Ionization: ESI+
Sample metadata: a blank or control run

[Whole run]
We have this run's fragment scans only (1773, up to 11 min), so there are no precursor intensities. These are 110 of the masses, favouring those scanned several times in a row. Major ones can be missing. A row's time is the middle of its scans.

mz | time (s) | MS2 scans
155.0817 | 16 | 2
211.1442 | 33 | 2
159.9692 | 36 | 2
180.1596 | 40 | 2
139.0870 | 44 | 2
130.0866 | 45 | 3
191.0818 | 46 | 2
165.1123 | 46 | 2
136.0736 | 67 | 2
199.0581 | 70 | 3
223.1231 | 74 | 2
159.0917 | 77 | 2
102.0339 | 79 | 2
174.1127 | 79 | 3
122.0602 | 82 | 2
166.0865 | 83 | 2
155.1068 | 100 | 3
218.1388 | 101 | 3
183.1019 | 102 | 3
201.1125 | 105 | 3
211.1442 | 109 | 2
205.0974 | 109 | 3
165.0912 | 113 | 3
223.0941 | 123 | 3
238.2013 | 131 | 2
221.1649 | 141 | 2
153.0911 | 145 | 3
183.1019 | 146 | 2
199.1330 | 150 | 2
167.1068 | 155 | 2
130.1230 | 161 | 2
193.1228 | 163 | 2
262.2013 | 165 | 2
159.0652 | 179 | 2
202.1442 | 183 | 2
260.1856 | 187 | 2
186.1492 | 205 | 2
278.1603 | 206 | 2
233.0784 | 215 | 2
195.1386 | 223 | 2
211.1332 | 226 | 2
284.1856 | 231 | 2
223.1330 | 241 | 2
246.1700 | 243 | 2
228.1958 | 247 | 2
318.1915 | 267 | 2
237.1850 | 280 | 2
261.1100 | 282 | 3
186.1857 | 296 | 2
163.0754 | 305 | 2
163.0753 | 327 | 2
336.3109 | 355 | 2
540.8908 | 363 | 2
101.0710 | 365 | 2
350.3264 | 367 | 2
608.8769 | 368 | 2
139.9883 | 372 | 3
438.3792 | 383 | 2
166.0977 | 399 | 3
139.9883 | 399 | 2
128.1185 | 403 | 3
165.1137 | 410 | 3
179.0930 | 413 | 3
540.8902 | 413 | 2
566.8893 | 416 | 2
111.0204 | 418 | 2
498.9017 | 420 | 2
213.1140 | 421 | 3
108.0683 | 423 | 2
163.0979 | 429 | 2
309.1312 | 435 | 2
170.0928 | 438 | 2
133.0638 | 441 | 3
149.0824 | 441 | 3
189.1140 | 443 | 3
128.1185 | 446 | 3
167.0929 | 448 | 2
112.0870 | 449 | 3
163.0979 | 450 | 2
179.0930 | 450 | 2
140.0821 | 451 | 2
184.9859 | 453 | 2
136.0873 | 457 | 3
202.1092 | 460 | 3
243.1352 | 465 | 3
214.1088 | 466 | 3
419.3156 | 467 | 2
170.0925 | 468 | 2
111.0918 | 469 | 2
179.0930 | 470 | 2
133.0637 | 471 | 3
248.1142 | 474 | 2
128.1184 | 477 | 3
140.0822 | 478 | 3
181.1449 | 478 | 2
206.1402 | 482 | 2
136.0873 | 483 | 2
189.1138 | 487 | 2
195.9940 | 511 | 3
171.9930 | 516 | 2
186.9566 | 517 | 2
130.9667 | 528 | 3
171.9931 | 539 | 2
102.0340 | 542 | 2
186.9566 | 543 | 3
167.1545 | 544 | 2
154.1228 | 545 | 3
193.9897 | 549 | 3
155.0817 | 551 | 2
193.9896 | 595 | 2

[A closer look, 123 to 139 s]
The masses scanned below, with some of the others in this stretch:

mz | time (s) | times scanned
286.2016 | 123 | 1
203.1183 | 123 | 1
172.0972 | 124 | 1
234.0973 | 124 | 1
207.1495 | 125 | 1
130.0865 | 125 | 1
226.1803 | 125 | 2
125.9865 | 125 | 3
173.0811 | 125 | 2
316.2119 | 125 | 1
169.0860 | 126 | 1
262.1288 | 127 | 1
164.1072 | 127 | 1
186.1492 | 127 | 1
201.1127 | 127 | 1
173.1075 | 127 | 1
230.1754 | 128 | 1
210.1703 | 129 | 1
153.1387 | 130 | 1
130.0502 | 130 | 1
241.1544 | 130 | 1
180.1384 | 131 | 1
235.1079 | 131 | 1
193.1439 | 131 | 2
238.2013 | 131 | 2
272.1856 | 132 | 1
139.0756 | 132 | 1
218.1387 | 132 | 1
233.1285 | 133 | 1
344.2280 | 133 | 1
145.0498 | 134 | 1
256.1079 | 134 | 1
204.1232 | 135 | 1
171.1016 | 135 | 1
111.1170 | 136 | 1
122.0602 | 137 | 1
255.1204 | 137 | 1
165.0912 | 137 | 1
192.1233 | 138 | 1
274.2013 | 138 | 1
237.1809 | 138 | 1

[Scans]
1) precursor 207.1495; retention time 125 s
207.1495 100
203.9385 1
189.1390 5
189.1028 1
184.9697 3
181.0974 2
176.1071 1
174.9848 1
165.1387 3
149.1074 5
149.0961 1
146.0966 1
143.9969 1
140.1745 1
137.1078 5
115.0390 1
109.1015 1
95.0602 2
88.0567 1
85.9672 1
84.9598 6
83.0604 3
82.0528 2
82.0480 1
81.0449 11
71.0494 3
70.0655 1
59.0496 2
The ion is C12H19N2O+. Estimated probability 0.95.
Peaks: m/z 59.0496 C3H7O+ loss of C9H12N2; m/z 70.0655 C4H8N+ loss of C8H11NO; m/z 71.0494 C4H7O+ loss of C8H12N2; m/z 81.0449 C4H5N2+ loss of C8H14O; m/z 83.0604 C4H7N2+ loss of C8H12O; m/z 95.0602 C5H7N2+ loss of C7H12O; m/z 109.1015 C8H13+ loss of C4H6N2O; m/z 137.1078 C8H13N2+ loss of C4H6O; m/z 146.0966 C10H12N+ loss of C2H7NO; m/z 149.0961 C10H13O+ loss of C2H6N2; m/z 149.1074 C9H13N2+ loss of C3H6O; m/z 165.1387 C10H17N2+ loss of C2H2O; m/z 176.1071 C11H14NO+ loss of CH5N; m/z 189.1390 C12H17N2+ loss of H2O; m/z 207.1495 precursor

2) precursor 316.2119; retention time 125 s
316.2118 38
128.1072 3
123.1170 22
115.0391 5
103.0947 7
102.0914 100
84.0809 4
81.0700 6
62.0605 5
Likely formula C16H29NO5 ([M+H]+, ion C16H30NO5+). Estimated probability 0.92. Class: Fatty Acyls.
Candidates for C16H29NO5 [M+H]+, with the chance of each: 11% COC(=O)CCC(=O)OCCN1C(C)(C)CC(O)CC1(C)C; 3% CC1(C)CC(OC(=O)CCCC(=O)O)CC(C)(C)N1CCO (in silico); 3% COC(=O)CCC(=O)OC1CC(C)(C)N(CCO)C(C)(C)C1 (in silico); 83% not listed
Peaks: m/z 62.0605 C2H8NO+; m/z 81.0700 C6H9+; m/z 102.0914 C5H12NO+; m/z 115.0391 C5H7O3+; m/z 123.1170 C9H15+ loss of C7H15NO5; m/z 316.2118 precursor

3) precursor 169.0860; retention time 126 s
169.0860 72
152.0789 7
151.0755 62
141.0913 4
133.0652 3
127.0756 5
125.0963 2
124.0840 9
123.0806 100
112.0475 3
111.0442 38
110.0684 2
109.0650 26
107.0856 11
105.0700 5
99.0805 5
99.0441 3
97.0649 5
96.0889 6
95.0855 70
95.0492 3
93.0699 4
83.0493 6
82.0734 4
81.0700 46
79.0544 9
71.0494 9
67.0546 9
The ion is C9H13O3+. Estimated probability 1.00.
Peaks: m/z 67.0546 C5H7+ loss of C4H6O3; m/z 71.0494 C4H7O+ loss of C5H6O2; m/z 79.0544 C6H7+ loss of C3H6O3; m/z 81.0700 C6H9+ loss of C3H4O3; m/z 83.0493 C5H7O+ loss of C4H6O2; m/z 95.0855 C7H11+ loss of C2H2O3; m/z 97.0649 C6H9O+ loss of C3H4O2; m/z 99.0805 C6H11O+ loss of C3H2O2; m/z 105.0700 C8H9+ loss of CH2O2 + H2O; m/z 107.0856 C8H11+ loss of CH2O3; m/z 109.0650 C7H9O+ loss of C2H4O2; m/z 111.0442 C6H7O2+ loss of C3H6O; m/z 123.0806 C8H11O+ loss of CH2O2; m/z 127.0756 C7H11O2+ loss of C2H2O; m/z 141.0913 C8H13O2+ loss of CO; m/z 151.0755 C9H11O2+ loss of H2O; m/z 169.0860 precursor

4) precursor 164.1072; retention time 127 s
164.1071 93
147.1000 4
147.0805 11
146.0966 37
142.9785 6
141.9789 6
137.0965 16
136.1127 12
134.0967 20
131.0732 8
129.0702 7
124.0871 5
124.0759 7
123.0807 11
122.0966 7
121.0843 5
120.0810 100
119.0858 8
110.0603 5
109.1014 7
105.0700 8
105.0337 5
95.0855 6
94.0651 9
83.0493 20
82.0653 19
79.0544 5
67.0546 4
Likely formula C10H13NO ([M+H]+, ion C10H14NO+). Estimated probability 0.84.
Peaks: m/z 67.0546 C5H7+ loss of C5H7NO; m/z 79.0544 C6H7+ loss of C4H7NO; m/z 82.0653 C5H8N+ loss of C5H6O; m/z 83.0493 C5H7O+ loss of C5H7N; m/z 94.0651 C6H8N+ loss of C4H6O; m/z 95.0855 C7H11+ loss of C3H3NO; m/z 105.0337 C7H5O+ loss of C3H9N; m/z 105.0700 C8H9+ loss of C2H5NO; m/z 109.1014 C8H13+ loss of C2HNO; m/z 110.0603 C6H8NO+ loss of C4H6; m/z 119.0858 C9H11+ loss of CH3NO; m/z 120.0810 C8H10N+ loss of C2H4O; m/z 122.0966 C8H12N+ loss of C2H2O; m/z 123.0807 C8H11O+ loss of C2H3N; m/z 124.0759 C7H10NO+ loss of C3H4; m/z 129.0702 C10H9+ loss of H2O + NH3; m/z 134.0967 C9H12N+ loss of CH2O; m/z 136.1127 C9H14N+ loss of CO; m/z 137.0965 C9H13O+ loss of HCN; m/z 146.0966 C10H12N+ loss of H2O; m/z 147.0805 C10H11O+ loss of NH3; m/z 164.1071 precursor

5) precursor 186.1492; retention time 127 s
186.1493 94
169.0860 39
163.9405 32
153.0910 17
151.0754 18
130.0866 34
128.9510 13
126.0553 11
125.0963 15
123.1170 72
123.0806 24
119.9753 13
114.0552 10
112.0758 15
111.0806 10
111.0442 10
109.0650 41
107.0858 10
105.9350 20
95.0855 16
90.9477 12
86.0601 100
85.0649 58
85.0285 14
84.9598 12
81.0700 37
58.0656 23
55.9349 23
The ion is C10H20NO2+. Estimated probability 0.99.
Peaks: m/z 58.0656 C3H8N+ loss of C7H12O2; m/z 81.0700 C6H9+ loss of C4H11NO2; m/z 85.0285 C4H5O2+ loss of C6H15N; m/z 85.0649 C5H9O+ loss of C5H11NO; m/z 86.0601 C4H8NO+ loss of C6H12O; m/z 95.0855 C7H11+ loss of C3H9NO2; m/z 107.0858 C8H11+; m/z 109.0650 C7H9O+; m/z 111.0806 C7H11O+ loss of C3H9NO; m/z 112.0758 C6H10NO+ loss of C4H10O; m/z 114.0552 C5H8NO2+ loss of C5H12; m/z 123.0806 C8H11O+; m/z 123.1170 C9H15+ loss of CH5NO2; m/z 125.0963 C8H13O+ loss of C2H7NO; m/z 130.0866 C6H12NO2+ loss of C4H8; m/z 186.1493 precursor

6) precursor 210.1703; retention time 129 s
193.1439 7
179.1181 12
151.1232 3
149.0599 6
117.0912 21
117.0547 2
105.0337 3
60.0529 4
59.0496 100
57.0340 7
Likely formula C9H20O4 ([M+NH4]+, ion C9H24NO4+). Estimated probability 0.97. Class: Organooxygen compounds.
Candidates for C9H20O4 [M+NH4]+, with the chance of each: 8% 2-[2-(2-hydroxypropoxy)propoxy]propan-1-ol, CC(O)COC(C)COC(C)CO; 8% 3-[3-(3-hydroxypropoxy)propoxy]propan-1-ol, OCCCOCCCOCCCO; 84% not listed
Peaks: m/z 57.0340 C3H5O+; m/z 59.0496 C3H7O+; m/z 117.0912 C6H13O2+; m/z 193.1439 C9H21O4+ loss of NH3

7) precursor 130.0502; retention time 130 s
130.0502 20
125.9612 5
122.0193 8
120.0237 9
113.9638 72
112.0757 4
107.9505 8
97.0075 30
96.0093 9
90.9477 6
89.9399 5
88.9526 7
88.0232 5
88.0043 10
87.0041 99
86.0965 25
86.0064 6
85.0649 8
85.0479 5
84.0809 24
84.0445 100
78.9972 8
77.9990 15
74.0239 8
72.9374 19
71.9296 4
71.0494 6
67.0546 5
Likely formula C5H7NO3 ([M+H]+, ion C5H8NO3+). Much of the strong signal is not assigned to this ion.

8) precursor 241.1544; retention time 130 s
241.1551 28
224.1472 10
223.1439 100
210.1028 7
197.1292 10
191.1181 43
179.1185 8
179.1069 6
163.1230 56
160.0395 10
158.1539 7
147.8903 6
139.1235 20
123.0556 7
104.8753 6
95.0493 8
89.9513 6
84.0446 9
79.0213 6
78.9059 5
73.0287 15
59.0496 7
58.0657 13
Best ion formula, uncertain: C12H21N2O3+. Estimated probability 0.73.
Candidates for C12H20N2O3 [M+H]+, with the chance of each: 11% Neohydroxyaspergillic Acid, CC(C)Cc1ncc(C(O)C(C)C)n(O)c1=O; 89% not listed
Peaks: m/z 58.0657 C3H8N+ loss of C9H13NO3; m/z 59.0496 C3H7O+ loss of C9H14N2O2; m/z 73.0287 C3H5O2+ loss of C9H16N2O; m/z 84.0446 C4H6NO+ loss of C8H15NO2; m/z 95.0493 C6H7O+ loss of C6H14N2O2; m/z 123.0556 C6H7N2O+ loss of C6H14O2; m/z 139.1235 C8H15N2+ loss of C4H6O3; m/z 158.1539 C9H20NO+ loss of C3HNO2; m/z 163.1230 C10H15N2+ loss of C2H6O3; m/z 179.1069 C11H15O2+ loss of CH6N2O; m/z 179.1185 C10H15N2O+ loss of C2H6O2; m/z 191.1181 C11H15N2O+; m/z 197.1292 C10H17N2O2+ loss of C2H4O; m/z 223.1439 C12H19N2O2+ loss of H2O; m/z 241.1551 precursor

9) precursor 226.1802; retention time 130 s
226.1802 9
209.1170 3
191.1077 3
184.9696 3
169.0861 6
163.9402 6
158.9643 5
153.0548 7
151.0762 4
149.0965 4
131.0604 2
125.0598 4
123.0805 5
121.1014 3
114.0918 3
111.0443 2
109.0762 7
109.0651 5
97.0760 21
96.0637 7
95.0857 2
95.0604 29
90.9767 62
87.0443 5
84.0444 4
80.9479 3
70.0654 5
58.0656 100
Best ion formula, uncertain: C13H24NO2+. This ion alone may not settle the call. Much of the strong signal is not assigned to this ion.

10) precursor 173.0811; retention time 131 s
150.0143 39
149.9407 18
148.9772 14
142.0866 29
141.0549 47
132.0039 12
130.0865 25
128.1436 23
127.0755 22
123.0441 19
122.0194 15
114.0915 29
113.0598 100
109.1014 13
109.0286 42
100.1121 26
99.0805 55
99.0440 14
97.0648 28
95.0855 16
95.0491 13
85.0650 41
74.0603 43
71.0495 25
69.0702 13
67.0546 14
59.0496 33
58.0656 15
The ion is C8H13O4+. Estimated probability 0.98.
Candidates for C8H12O4 [M+H]+, with the chance of each: 6% dimethyl cyclobutane-1,2-dicarboxylate, COC(=O)C1CCC1C(=O)OC; 5% methyl 6,8-dioxabicyclo[3.2.1]octane-1-carboxylate, COC(=O)C12CCCC(OC1)O2; 4% methyl 3,4-dimethyl-2-oxooxolane-3-carboxylate, COC(=O)C1(C)C(=O)OCC1C; 85% not listed
Peaks: m/z 59.0496 C3H7O+ loss of C5H6O3; m/z 67.0546 C5H7+ loss of C3H6O4; m/z 69.0702 C5H9+ loss of C3H4O4; m/z 71.0495 C4H7O+ loss of C4H6O3; m/z 85.0650 C5H9O+ loss of C3H4O3; m/z 95.0491 C6H7O+ loss of C2H6O3; m/z 95.0855 C7H11+ loss of CH2O4; m/z 97.0648 C6H9O+ loss of C2H4O3; m/z 99.0440 C5H7O2+ loss of C3H6O2; m/z 99.0805 C6H11O+ loss of C2H2O3; m/z 109.0286 C6H5O2+; m/z 113.0598 C6H9O2+ loss of C2H4O2; m/z 123.0441 C7H7O2+; m/z 127.0755 C7H11O2+ loss of CH2O2; m/z 141.0549 C7H9O3+ loss of CH4O

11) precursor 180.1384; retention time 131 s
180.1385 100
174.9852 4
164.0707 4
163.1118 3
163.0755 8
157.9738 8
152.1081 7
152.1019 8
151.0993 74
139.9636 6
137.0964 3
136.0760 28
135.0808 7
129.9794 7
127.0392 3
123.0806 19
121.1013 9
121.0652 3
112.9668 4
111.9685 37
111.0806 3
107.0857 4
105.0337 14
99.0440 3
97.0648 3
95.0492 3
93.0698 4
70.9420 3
Best ion formula, uncertain: C11H18NO+. Estimated probability 0.78.
Peaks: m/z 93.0698 C7H9+ loss of C4H9NO; m/z 95.0492 C6H7O+ loss of C5H11N; m/z 107.0857 C8H11+ loss of C3H7NO; m/z 111.0806 C7H11O+ loss of C4H7N; m/z 121.0652 C8H9O+ loss of C3H9N; m/z 121.1013 C9H13+ loss of C2H5NO; m/z 123.0806 C8H11O+ loss of C3H7N; m/z 135.0808 C9H11O+ loss of C2H7N; m/z 136.0760 C8H10NO+ loss of C3H8; m/z 137.0964 C9H13O+ loss of C2H5N; m/z 151.0993 C9H13NO+•; m/z 152.1081 C9H14NO+ loss of C2H4; m/z 180.1385 precursor

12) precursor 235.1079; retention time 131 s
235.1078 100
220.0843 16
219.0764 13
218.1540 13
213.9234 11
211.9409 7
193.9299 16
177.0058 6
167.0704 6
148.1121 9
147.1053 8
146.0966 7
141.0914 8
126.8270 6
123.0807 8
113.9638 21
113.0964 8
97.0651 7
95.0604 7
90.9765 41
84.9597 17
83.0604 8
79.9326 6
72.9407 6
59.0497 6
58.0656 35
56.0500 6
Best ion formula, uncertain: C12H15N2O3+. This ion alone may not settle the call.

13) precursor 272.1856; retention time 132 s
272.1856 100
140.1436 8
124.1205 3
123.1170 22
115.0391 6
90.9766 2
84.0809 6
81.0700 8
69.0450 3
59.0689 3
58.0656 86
Likely formula C14H25NO4 ([M+H]+, ion C14H26NO4+). Estimated probability 0.97. Class: Fatty Acyls.
Candidates for C14H25NO4 [M+H]+, with the chance of each: 25% COC(=O)CCC(=O)OC1CC(C)(C)NC(C)(C)C1; 23% CC1(C)CC(OC(=O)CCCC(=O)O)CC(C)(C)N1; 4% CC(CC(=O)OC1CC(C)(C)NC(C)(C)C1)C(=O)O; 48% not listed
Peaks: m/z 58.0656 C3H8N+; m/z 81.0700 C6H9+ loss of C8H17NO4; m/z 84.0809 C5H10N+ loss of C9H16O4; m/z 115.0391 C5H7O3+ loss of C9H19NO; m/z 123.1170 C9H15+ loss of C5H11NO4; m/z 140.1436 C9H18N+ loss of C5H8O4; m/z 272.1856 precursor

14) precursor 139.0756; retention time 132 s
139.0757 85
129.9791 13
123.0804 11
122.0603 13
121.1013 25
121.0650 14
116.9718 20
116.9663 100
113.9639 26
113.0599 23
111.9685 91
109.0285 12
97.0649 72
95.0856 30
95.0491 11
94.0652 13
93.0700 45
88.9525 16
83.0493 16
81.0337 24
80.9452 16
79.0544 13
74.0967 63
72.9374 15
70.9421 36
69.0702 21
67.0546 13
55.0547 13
The ion is C8H11O2+. This scan alone may not settle the call.

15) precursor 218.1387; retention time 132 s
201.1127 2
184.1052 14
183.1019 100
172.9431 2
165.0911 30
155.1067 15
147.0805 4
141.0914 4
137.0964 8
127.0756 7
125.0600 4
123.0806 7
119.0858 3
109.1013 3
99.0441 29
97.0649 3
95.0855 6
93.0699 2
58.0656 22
The ion is C10H20NO4+. Estimated probability 1.00.
Peaks: m/z 95.0855 C7H11+ loss of C3H9NO4; m/z 99.0441 C5H7O2+ loss of C5H13NO2; m/z 123.0806 C8H11O+; m/z 125.0600 C7H9O2+; m/z 127.0756 C7H11O2+ loss of C3H9NO2; m/z 137.0964 C9H13O+; m/z 141.0914 C8H13O2+ loss of C2H7NO2; m/z 155.1067 C9H15O2+ loss of CH5NO2; m/z 165.0911 C10H13O2+ loss of 2 H2O + NH3; m/z 183.1019 C10H15O3+ loss of H2O + NH3

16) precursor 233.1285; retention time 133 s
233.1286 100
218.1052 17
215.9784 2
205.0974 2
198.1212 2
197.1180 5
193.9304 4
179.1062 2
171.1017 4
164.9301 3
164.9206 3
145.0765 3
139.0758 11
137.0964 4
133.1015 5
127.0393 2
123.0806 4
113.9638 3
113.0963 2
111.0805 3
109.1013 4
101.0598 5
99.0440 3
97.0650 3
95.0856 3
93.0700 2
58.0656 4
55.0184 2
Best ion formula, uncertain: C13H17N2O2+. Estimated probability 0.54.
Peaks: m/z 55.0184 C3H3O+ loss of C10H14N2O; m/z 58.0656 C3H8N+ loss of C10H9NO2; m/z 93.0700 C7H9+ loss of C6H8N2O2; m/z 95.0856 C7H11+ loss of C6H6N2O2; m/z 97.0650 C6H9O+ loss of C7H8N2O; m/z 99.0440 C5H7O2+ loss of C8H10N2; m/z 101.0598 C5H9O2+ loss of C8H8N2; m/z 109.1013 C8H13+ loss of C5H4N2O2; m/z 111.0805 C7H11O+ loss of C6H6N2O; m/z 113.0963 C7H13O+ loss of C6H4N2O; m/z 123.0806 C8H11O+ loss of C5H6N2O; m/z 133.1015 C10H13+ loss of C3H4N2O2; m/z 137.0964 C9H13O+ loss of C4H4N2O; m/z 139.0758 C8H11O2+ loss of C5H6N2; m/z 145.0765 C9H9N2+ loss of C4H8O2; m/z 179.1062 C11H15O2+ loss of C2H2N2; m/z 205.0974 C11H13N2O2+ loss of C2H4; m/z 218.1052 C12H14N2O2+•; m/z 233.1286 precursor

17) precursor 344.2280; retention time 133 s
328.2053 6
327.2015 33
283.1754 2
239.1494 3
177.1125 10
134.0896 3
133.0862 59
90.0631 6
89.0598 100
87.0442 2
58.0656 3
[M+NH4]+ of C14H30O8: heptaethylene glycol, OCCOCCOCCOCCOCCOCCOCCO. Estimated probability 0.96. Class: Organooxygen compounds.
Candidates for C14H30O8 [M+NH4]+, with the chance of each: 96% heptaethylene glycol, OCCOCCOCCOCCOCCOCCOCCO; 4% not listed
Peaks: m/z 89.0598 C4H9O2+; m/z 133.0862 C6H13O3+; m/z 177.1125 C8H17O4+; m/z 327.2015 C14H31O8+ loss of NH3

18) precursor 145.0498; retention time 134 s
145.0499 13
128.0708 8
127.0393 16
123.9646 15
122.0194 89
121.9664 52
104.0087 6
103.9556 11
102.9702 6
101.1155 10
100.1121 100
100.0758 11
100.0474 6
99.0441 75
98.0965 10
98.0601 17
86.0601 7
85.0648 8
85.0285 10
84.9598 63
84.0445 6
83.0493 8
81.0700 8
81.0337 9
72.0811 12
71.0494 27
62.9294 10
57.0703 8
The ion is C6H9O4+. Much of the strong signal is not assigned to this ion.

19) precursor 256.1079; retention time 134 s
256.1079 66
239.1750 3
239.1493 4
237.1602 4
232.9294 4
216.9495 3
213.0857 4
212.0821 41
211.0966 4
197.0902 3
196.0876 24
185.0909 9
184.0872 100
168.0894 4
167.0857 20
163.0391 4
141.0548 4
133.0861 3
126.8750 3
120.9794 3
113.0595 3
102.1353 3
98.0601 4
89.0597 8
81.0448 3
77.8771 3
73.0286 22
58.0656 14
Precursor loses C2H4O2 to 196.0876. Ranked ion formulas (unconfirmed): C14H14N3O2+ 0.81. If right, neutral C14H13N3O2, [M+H]+. If C14H14N3O2+: fragment formulas: 212.0821 C12H10N3O+, 196.0876 C12H10N3+, 184.0872 C11H10N3+, 167.0857 C13H11+, 73.0286 C3H5O2+, 58.0656 C3H8N+.

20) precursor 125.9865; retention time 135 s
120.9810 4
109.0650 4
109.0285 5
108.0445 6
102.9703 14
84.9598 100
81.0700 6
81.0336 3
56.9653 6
Likely calcium adduct ion: CaC3H4NO2+. Estimated probability 0.65.

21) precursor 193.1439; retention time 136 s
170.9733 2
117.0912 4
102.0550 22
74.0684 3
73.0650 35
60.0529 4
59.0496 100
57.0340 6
Elutes with scan 6, and the two masses fit one molecule, C9H20O4, as [M+NH4]+ there and [M+H]+ here. The ion is then C9H21O4+.
Peaks: m/z 57.0340 C3H5O+; m/z 59.0496 C3H7O+ loss of C6H14O3; m/z 73.0650 C4H9O+ loss of C5H12O3

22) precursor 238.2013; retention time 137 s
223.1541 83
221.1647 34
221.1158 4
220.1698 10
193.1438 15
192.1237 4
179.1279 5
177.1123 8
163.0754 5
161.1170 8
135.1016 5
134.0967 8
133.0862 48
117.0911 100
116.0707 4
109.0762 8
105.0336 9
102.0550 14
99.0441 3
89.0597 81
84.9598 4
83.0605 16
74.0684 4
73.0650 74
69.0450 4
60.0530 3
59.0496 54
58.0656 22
Best ion formula, uncertain: C11H28NO4+. Estimated probability 0.66.
Peaks: m/z 59.0496 C3H7O+; m/z 73.0650 C4H9O+; m/z 89.0597 C4H9O2+; m/z 117.0911 C6H13O2+; m/z 135.1016 C6H15O3+ loss of C5H13NO; m/z 161.1170 C8H17O3+; m/z 179.1279 C8H19O4+ loss of C3H9N; m/z 193.1438 C9H21O4+ loss of C2H7N

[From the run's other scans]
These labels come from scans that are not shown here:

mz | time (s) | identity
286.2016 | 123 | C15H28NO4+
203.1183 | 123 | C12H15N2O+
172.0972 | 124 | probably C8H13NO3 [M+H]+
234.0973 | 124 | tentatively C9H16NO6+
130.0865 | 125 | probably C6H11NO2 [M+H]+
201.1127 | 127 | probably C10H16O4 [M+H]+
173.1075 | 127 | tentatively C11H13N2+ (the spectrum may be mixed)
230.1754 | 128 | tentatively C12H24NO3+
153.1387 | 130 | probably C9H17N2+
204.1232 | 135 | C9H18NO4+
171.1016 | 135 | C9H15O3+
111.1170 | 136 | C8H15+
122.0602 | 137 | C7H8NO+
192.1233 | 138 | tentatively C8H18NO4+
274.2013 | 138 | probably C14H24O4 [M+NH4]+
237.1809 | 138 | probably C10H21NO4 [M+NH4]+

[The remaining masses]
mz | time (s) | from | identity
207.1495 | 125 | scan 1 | C12H19N2O+
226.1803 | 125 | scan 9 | tentatively C13H24NO2+ (the spectrum may be mixed)
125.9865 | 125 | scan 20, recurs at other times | probably a calcium adduct ion (perhaps background, or a peak's tail)
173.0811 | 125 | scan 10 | C8H13O4+
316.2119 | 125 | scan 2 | probably C16H29NO5 [M+H]+
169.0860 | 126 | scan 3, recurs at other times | C9H13O3+ (perhaps background, or a peak's tail)
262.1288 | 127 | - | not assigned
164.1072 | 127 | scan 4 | probably C10H13NO [M+H]+
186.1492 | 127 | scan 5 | C10H20NO2+
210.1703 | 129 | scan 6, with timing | probably [M+NH4]+ of the molecule that gives 193.1439 (C9H20O4)
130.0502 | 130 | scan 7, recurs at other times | probably C5H7NO3 [M+H]+ (the spectrum may be mixed) (perhaps background, or a peak's tail)
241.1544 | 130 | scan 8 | tentatively C12H21N2O3+
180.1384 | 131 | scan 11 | tentatively C11H18NO+
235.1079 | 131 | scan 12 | tentatively C12H15N2O3+
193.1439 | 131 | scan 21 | probably C9H20O4 [M+H]+
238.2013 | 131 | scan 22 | tentatively C11H28NO4+
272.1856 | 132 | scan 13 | probably C14H25NO4 [M+H]+
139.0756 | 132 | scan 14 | probably C8H11O2+
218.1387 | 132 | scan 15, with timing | probably [M+NH4]+ of the molecule that gives 201.1127 (C10H16O4)
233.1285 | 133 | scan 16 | tentatively C13H17N2O2+
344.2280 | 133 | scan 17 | heptaethylene glycol, C14H30O8 [M+NH4]+, usually a lab contaminant
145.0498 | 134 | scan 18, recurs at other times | probably C6H9O4+ (the spectrum may be mixed) (perhaps background, or a peak's tail)
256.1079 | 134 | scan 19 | not assigned
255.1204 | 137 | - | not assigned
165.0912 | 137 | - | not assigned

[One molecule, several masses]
- At 127 s, 2 masses probably come from one molecule, C10H16O4: 201.1127 [M+H]+ and 218.1387 [M+NH4]+.
- At 131 s, 2 masses probably come from one molecule, C9H20O4: 193.1439 [M+H]+ and 210.1703 [M+NH4]+.